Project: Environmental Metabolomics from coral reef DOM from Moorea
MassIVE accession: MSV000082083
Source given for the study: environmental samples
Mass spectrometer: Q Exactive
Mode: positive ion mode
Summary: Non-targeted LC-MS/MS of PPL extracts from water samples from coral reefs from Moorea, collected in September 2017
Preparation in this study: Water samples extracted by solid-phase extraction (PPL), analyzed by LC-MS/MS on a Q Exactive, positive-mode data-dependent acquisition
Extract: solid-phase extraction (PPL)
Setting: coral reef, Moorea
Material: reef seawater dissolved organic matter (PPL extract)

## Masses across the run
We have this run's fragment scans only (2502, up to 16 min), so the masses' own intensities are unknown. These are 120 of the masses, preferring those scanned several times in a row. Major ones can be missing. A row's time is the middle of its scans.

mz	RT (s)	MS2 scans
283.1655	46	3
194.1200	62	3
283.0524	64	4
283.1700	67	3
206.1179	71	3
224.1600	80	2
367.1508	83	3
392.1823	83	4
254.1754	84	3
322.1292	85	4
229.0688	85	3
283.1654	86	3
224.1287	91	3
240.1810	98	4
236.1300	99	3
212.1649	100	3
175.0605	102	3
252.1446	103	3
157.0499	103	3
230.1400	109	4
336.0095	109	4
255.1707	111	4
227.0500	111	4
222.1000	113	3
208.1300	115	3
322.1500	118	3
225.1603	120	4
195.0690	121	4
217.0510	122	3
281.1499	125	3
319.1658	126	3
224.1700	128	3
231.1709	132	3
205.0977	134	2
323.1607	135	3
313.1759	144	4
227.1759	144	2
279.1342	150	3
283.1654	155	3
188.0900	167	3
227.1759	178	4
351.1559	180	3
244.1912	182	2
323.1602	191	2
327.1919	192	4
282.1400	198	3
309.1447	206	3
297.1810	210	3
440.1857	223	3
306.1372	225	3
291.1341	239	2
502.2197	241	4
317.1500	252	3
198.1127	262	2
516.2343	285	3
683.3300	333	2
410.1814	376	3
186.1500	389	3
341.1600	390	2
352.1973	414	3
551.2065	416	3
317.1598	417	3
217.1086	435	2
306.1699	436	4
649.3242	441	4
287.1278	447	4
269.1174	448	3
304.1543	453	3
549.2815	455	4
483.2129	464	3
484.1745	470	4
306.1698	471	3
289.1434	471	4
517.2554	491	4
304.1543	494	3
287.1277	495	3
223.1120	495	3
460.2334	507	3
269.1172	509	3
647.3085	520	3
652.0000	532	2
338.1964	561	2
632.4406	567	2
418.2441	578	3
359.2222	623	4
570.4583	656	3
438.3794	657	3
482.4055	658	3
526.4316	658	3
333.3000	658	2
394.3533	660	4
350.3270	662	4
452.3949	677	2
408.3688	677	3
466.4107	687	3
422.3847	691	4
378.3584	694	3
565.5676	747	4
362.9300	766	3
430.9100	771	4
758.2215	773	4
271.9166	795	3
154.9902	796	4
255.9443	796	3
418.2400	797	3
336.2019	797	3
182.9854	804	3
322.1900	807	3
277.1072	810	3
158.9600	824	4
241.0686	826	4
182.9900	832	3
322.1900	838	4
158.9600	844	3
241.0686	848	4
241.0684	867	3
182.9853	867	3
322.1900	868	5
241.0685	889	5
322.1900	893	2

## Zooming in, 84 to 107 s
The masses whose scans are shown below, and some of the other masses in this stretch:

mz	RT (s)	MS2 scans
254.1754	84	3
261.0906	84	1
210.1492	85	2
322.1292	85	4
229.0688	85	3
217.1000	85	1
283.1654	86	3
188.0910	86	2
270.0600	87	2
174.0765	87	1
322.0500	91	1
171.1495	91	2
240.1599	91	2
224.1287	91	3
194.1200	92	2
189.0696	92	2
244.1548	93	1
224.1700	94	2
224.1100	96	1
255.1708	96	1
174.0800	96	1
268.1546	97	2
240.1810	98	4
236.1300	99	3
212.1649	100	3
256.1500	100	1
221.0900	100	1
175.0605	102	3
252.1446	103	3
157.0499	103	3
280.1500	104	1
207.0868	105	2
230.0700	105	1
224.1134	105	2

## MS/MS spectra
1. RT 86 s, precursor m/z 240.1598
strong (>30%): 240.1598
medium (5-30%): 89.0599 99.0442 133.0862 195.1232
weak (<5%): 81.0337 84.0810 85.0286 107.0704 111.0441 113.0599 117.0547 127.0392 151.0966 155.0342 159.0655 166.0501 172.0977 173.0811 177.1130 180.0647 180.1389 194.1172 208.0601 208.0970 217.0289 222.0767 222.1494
Best ion formula, uncertain: C13H22NO3+. This scan alone may not settle the call.

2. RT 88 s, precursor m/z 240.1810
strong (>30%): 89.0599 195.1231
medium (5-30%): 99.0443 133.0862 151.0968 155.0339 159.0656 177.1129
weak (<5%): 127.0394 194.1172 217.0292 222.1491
Likely formula C10H22O5 ([M+NH4]+, ion C10H26NO5+). Likely class: Organooxygen compounds.
Ranked candidates for C10H22O5 [M+NH4]+:
  0.43 3,6,9,12-Tetraoxatetradecan-1-ol, CCOCCOCCOCCOCCO
  0.57 none of these
Peaks:
  89.0599: C4H9O2+
  99.0443: C5H7O2+
  151.0968: C6H15O4+ loss of C4H11NO
  177.1129: C8H17O4+
  195.1231: C8H19O5+ loss of C2H7N

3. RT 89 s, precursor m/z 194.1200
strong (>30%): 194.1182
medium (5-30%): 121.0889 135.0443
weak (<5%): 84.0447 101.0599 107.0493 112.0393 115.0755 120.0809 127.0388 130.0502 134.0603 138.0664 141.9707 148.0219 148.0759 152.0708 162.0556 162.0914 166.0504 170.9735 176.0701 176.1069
Likely formula C11H15NO2 ([M+H]+, ion C11H16NO2+).
Peaks:
  84.0447: C4H6NO+ loss of C7H10O
  101.0599: C5H9O2+ loss of C6H7N
  107.0493: C7H7O+ loss of C4H9NO
  112.0393: C5H6NO2+ loss of C6H10
  115.0755: C6H11O2+ loss of C5H5N
  120.0809: C8H10N+ loss of C3H6O2
  121.0889: C8H11N+•
  134.0603: C8H8NO+ loss of C3H8O
  135.0443: C8H7O2+ loss of C3H9N
  148.0759: C9H10NO+ loss of C2H6O
  152.0708: C8H10NO2+ loss of C3H6
  162.0914: C10H12NO+ loss of CH4O
  176.1069: C11H14NO+ loss of H2O
  194.1182: C11H16NO2+ (precursor)

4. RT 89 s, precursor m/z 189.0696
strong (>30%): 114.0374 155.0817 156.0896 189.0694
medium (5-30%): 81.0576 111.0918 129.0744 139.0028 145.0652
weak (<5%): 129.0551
Best ion formula, uncertain: C7H13N2O2S+.
Peaks:
  111.0918: C6H11N2+ loss of CH2O2S
  114.0374: C5H8NS+ loss of C2H5NO2
  155.0817: C7H11N2O2+ loss of H2S
  189.0694: C7H13N2O2S+ (precursor)

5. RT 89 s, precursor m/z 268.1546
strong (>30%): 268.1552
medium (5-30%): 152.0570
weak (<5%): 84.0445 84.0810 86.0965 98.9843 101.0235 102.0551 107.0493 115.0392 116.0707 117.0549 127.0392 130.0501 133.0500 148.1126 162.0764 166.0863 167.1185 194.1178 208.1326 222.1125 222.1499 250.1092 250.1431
The ion is C14H22NO4+.
Peaks:
  84.0445: C4H6NO+ loss of C10H16O3
  84.0810: C5H10N+ loss of C9H12O4
  86.0965: C5H12N+ loss of C9H10O4
  101.0235: C4H5O3+ loss of C10H17NO
  102.0551: C4H8NO2+ loss of C10H14O2
  107.0493: C7H7O+ loss of C7H15NO3
  115.0392: C5H7O3+ loss of C9H15NO
  116.0707: C5H10NO2+ loss of C9H12O2
  117.0549: C5H9O3+ loss of C9H13NO
  127.0392: C6H7O3+ loss of C8H15NO
  130.0501: C5H8NO3+ loss of C9H14O
  133.0500: C5H9O4+ loss of C9H13N
  148.1126: C10H14N+ loss of C4H8O4
  162.0764: C6H12NO4+ loss of C8H10
  166.0863: C9H12NO2+ loss of C5H10O2
  194.1178: C11H16NO2+ loss of C3H6O2
  208.1326: C12H18NO2+ loss of C2H4O2
  222.1125: C12H16NO3+ loss of C2H6O
  222.1499: C13H20NO2+ loss of CH2O2
  250.1431: C14H20NO3+ loss of H2O
  268.1552: C14H22NO4+ (precursor)

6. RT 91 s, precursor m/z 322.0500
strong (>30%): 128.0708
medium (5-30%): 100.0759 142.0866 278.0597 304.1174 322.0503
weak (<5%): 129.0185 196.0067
Small ions: 100.0759 C5H10NO+. Candidate ion formulas, none certain: C13H12N3O5S+, score 0.32.

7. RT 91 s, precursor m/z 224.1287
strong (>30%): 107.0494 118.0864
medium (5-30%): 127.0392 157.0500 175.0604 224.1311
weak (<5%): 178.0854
The ion is C12H18NO3+.
Peaks:
  107.0494: C7H7O+ loss of C5H11NO2
  118.0864: C5H12NO2+ loss of C7H6O
  127.0392: C6H7O3+ loss of C6H11N

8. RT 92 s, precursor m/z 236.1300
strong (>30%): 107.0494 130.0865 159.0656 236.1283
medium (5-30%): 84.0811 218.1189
Likely formula C13H17NO3 ([M+H]+, ion C13H18NO3+).
Peaks:
  84.0811: C5H10N+ loss of C8H8O3
  107.0494: C7H7O+ loss of C6H11NO2
  130.0865: C6H12NO2+ loss of C7H6O
  236.1283: C13H18NO3+ (precursor)

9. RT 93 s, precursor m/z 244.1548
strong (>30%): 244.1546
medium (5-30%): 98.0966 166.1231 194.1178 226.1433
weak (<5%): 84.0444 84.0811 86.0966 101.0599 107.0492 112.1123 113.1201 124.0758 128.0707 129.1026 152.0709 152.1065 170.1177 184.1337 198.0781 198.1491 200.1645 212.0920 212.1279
The ion is C12H22NO4+.
Peaks:
  84.0444: C4H6NO+ loss of C8H16O3
  84.0811: C5H10N+ loss of C7H12O4
  86.0966: C5H12N+ loss of C7H10O4
  98.0966: C6H12N+ loss of C6H10O4
  101.0599: C5H9O2+ loss of C7H13NO2
  107.0492: C7H7O+
  112.1123: C7H14N+ loss of C5H8O4
  124.0758: C7H10NO+ loss of C5H12O3
  128.0707: C6H10NO2+ loss of C6H12O2
  152.1065: C9H14NO+ loss of C3H8O3
  166.1231: C10H16NO+ loss of C2H6O3
  170.1177: C9H16NO2+ loss of C3H6O2
  184.1337: C10H18NO2+ loss of C2H4O2
  194.1178: C11H16NO2+
  198.1491: C11H20NO2+ loss of CH2O2
  200.1645: C11H22NO2+ loss of CO2
  212.1279: C11H18NO3+ loss of CH4O
  226.1433: C12H20NO3+ loss of H2O
  244.1546: C12H22NO4+ (precursor)

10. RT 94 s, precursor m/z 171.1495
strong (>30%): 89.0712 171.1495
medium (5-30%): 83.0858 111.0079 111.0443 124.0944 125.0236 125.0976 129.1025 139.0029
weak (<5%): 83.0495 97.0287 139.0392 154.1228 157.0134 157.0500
Likely formula C9H18N2O ([M+H]+, ion C9H19N2O+).
Peaks:
  83.0495: C5H7O+ loss of C4H12N2
  83.0858: C6H11+ loss of C3H8N2O
  89.0712: C3H9N2O+ loss of C6H10
  129.1025: C6H13N2O+ loss of C3H6
  154.1228: C9H16NO+ loss of NH3
  171.1495: C9H19N2O+ (precursor)

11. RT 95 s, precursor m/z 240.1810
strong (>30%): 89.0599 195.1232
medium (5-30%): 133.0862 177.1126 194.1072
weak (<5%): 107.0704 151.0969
Likely formula C10H22O5 ([M+NH4]+, ion C10H26NO5+). Likely class: Organooxygen compounds.
Ranked candidates for C10H22O5 [M+NH4]+:
  0.43 3,6,9,12-Tetraoxatetradecan-1-ol, CCOCCOCCOCCOCCO
  0.57 none of these
Peaks:
  89.0599: C4H9O2+
  107.0704: C4H11O3+ loss of C6H15NO2
  151.0969: C6H15O4+ loss of C4H11NO
  177.1126: C8H17O4+
  195.1232: C8H19O5+ loss of C2H7N

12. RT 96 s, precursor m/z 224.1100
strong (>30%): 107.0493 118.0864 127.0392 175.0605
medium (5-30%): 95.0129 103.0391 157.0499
Small ions: 107.0493 C7H7O+.

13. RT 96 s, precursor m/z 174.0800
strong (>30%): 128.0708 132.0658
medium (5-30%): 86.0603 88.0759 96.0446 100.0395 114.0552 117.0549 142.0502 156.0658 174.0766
Unknown.

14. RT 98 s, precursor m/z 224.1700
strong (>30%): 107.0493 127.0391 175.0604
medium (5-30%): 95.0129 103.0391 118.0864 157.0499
Unassigned.

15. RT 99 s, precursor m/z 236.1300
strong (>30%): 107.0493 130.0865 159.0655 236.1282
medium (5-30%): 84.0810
Likely formula C13H17NO3 ([M+H]+, ion C13H18NO3+).
Peaks:
  84.0810: C5H10N+ loss of C8H8O3
  107.0493: C7H7O+ loss of C6H11NO2
  130.0865: C6H12NO2+ loss of C7H6O
  236.1282: C13H18NO3+ (precursor)

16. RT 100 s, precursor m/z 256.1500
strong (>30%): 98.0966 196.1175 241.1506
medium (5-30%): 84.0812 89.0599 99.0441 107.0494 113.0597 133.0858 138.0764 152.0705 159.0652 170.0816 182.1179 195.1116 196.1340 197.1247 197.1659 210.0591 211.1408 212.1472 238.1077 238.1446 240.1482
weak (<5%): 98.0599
Small ions: 133.0858 C6H13O3+, 107.0494 C7H7O+, 98.0966 C6H12N+, 89.0599 C4H9O2+, 84.0812 C5H10N+.

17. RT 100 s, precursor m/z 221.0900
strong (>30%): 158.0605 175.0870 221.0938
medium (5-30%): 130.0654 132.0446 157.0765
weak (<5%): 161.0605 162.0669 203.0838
Likely formula C11H12N2O3 ([M+H]+, ion C11H13N2O3+). Likely class: Carboxylic acids and derivatives.
Ranked candidates:
  0.10 Oxindolylalanine, NC(CC1C(=O)Nc2ccccc21)C(=O)O as [M+H]+
  0.06 2-hydroxy-tryptophan, NC(Cc1c(O)[nH]c2ccccc12)C(=O)O as [M+H]+
  0.03 NC(Cc1cccc(CC(=O)NO)c1)C(=O)O as [M+H-H2O]+
  0.81 none of these
Peaks:
  130.0654: C9H8N+ loss of C2H5NO3
  132.0446: C8H6NO+ loss of C3H7NO2
  157.0765: C10H9N2+ loss of CH2O2 + H2O
  158.0605: C10H8NO+ loss of CH5NO2
  161.0605: C10H9O2+ loss of CH4N2O
  175.0870: C10H11N2O+ loss of CH2O2
  221.0938: C11H13N2O3+ (precursor)

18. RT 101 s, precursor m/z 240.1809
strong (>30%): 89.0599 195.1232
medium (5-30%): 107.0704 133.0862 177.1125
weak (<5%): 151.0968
Likely 3,6,9,12-Tetraoxatetradecan-1-ol, CCOCCOCCOCCOCCO (C10H22O5, [M+NH4]+). Likely class: Organooxygen compounds.
Ranked candidates for C10H22O5 [M+NH4]+:
  0.72 3,6,9,12-Tetraoxatetradecan-1-ol, CCOCCOCCOCCOCCO
  0.28 none of these
Peaks:
  89.0599: C4H9O2+
  107.0704: C4H11O3+ loss of C6H15NO2
  151.0968: C6H15O4+ loss of C4H11NO
  177.1125: C8H17O4+
  195.1232: C8H19O5+ loss of C2H7N

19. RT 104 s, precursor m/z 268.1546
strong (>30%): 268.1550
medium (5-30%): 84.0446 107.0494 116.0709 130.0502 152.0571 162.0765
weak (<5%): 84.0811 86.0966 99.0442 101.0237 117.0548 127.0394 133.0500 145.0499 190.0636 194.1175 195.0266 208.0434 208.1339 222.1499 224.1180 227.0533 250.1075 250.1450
The ion is C14H22NO4+.
Peaks:
  84.0446: C4H6NO+ loss of C10H16O3
  84.0811: C5H10N+ loss of C9H12O4
  86.0966: C5H12N+ loss of C9H10O4
  99.0442: C5H7O2+ loss of C9H15NO2
  101.0237: C4H5O3+ loss of C10H17NO
  107.0494: C7H7O+ loss of C7H15NO3
  116.0709: C5H10NO2+ loss of C9H12O2
  117.0548: C5H9O3+ loss of C9H13NO
  127.0394: C6H7O3+ loss of C8H15NO
  130.0502: C5H8NO3+ loss of C9H14O
  133.0500: C5H9O4+ loss of C9H13N
  145.0499: C6H9O4+ loss of C8H13N
  162.0765: C6H12NO4+ loss of C8H10
  194.1175: C11H16NO2+ loss of C3H6O2
  208.1339: C12H18NO2+ loss of C2H4O2
  222.1499: C13H20NO2+ loss of CH2O2
  250.1450: C14H20NO3+ loss of H2O
  268.1550: C14H22NO4+ (precursor)

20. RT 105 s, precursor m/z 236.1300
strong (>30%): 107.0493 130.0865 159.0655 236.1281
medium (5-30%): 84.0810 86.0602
Likely formula C13H17NO3 ([M+H]+, ion C13H18NO3+).
Peaks:
  84.0810: C5H10N+ loss of C8H8O3
  86.0602: C4H8NO+ loss of C9H10O2
  107.0493: C7H7O+ loss of C6H11NO2
  130.0865: C6H12NO2+ loss of C7H6O
  236.1281: C13H18NO3+ (precursor)

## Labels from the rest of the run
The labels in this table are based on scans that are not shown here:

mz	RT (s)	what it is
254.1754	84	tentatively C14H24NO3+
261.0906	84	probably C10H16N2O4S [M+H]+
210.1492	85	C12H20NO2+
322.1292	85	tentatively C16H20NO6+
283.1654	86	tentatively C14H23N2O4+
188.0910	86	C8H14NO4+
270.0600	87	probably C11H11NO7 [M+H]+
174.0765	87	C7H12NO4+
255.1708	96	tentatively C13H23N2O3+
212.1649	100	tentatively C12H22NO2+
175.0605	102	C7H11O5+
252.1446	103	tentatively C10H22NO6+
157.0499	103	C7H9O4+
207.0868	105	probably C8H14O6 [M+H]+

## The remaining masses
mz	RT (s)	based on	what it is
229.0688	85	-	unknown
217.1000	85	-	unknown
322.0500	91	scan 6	unknown
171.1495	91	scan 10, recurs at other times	probably C9H18N2O [M+H]+ (perhaps background, or a peak's tail)
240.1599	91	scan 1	tentatively C13H22NO3+
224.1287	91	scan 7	C12H18NO3+
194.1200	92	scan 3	probably C11H15NO2 [M+H]+
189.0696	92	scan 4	tentatively C7H13N2O2S+
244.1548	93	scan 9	C12H22NO4+
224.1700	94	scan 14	unknown
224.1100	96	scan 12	unknown
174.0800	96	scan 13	unknown
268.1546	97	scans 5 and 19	C14H22NO4+
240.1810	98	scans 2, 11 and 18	likely 3,6,9,12-Tetraoxatetradecan-1-ol, C10H22O5 [M+NH4]+, usually a lab contaminant
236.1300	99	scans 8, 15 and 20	probably C13H17NO3 [M+H]+
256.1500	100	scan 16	unknown
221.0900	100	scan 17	probably C11H12N2O3 [M+H]+
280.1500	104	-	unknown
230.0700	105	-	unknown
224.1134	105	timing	probably [M+NH4]+ of the molecule that gives 207.0868 (C8H14O6)

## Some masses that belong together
- At 105 s, 2 masses probably come from one molecule, C8H14O6: 207.0868 [M+H]+ and 224.1134 [M+NH4]+.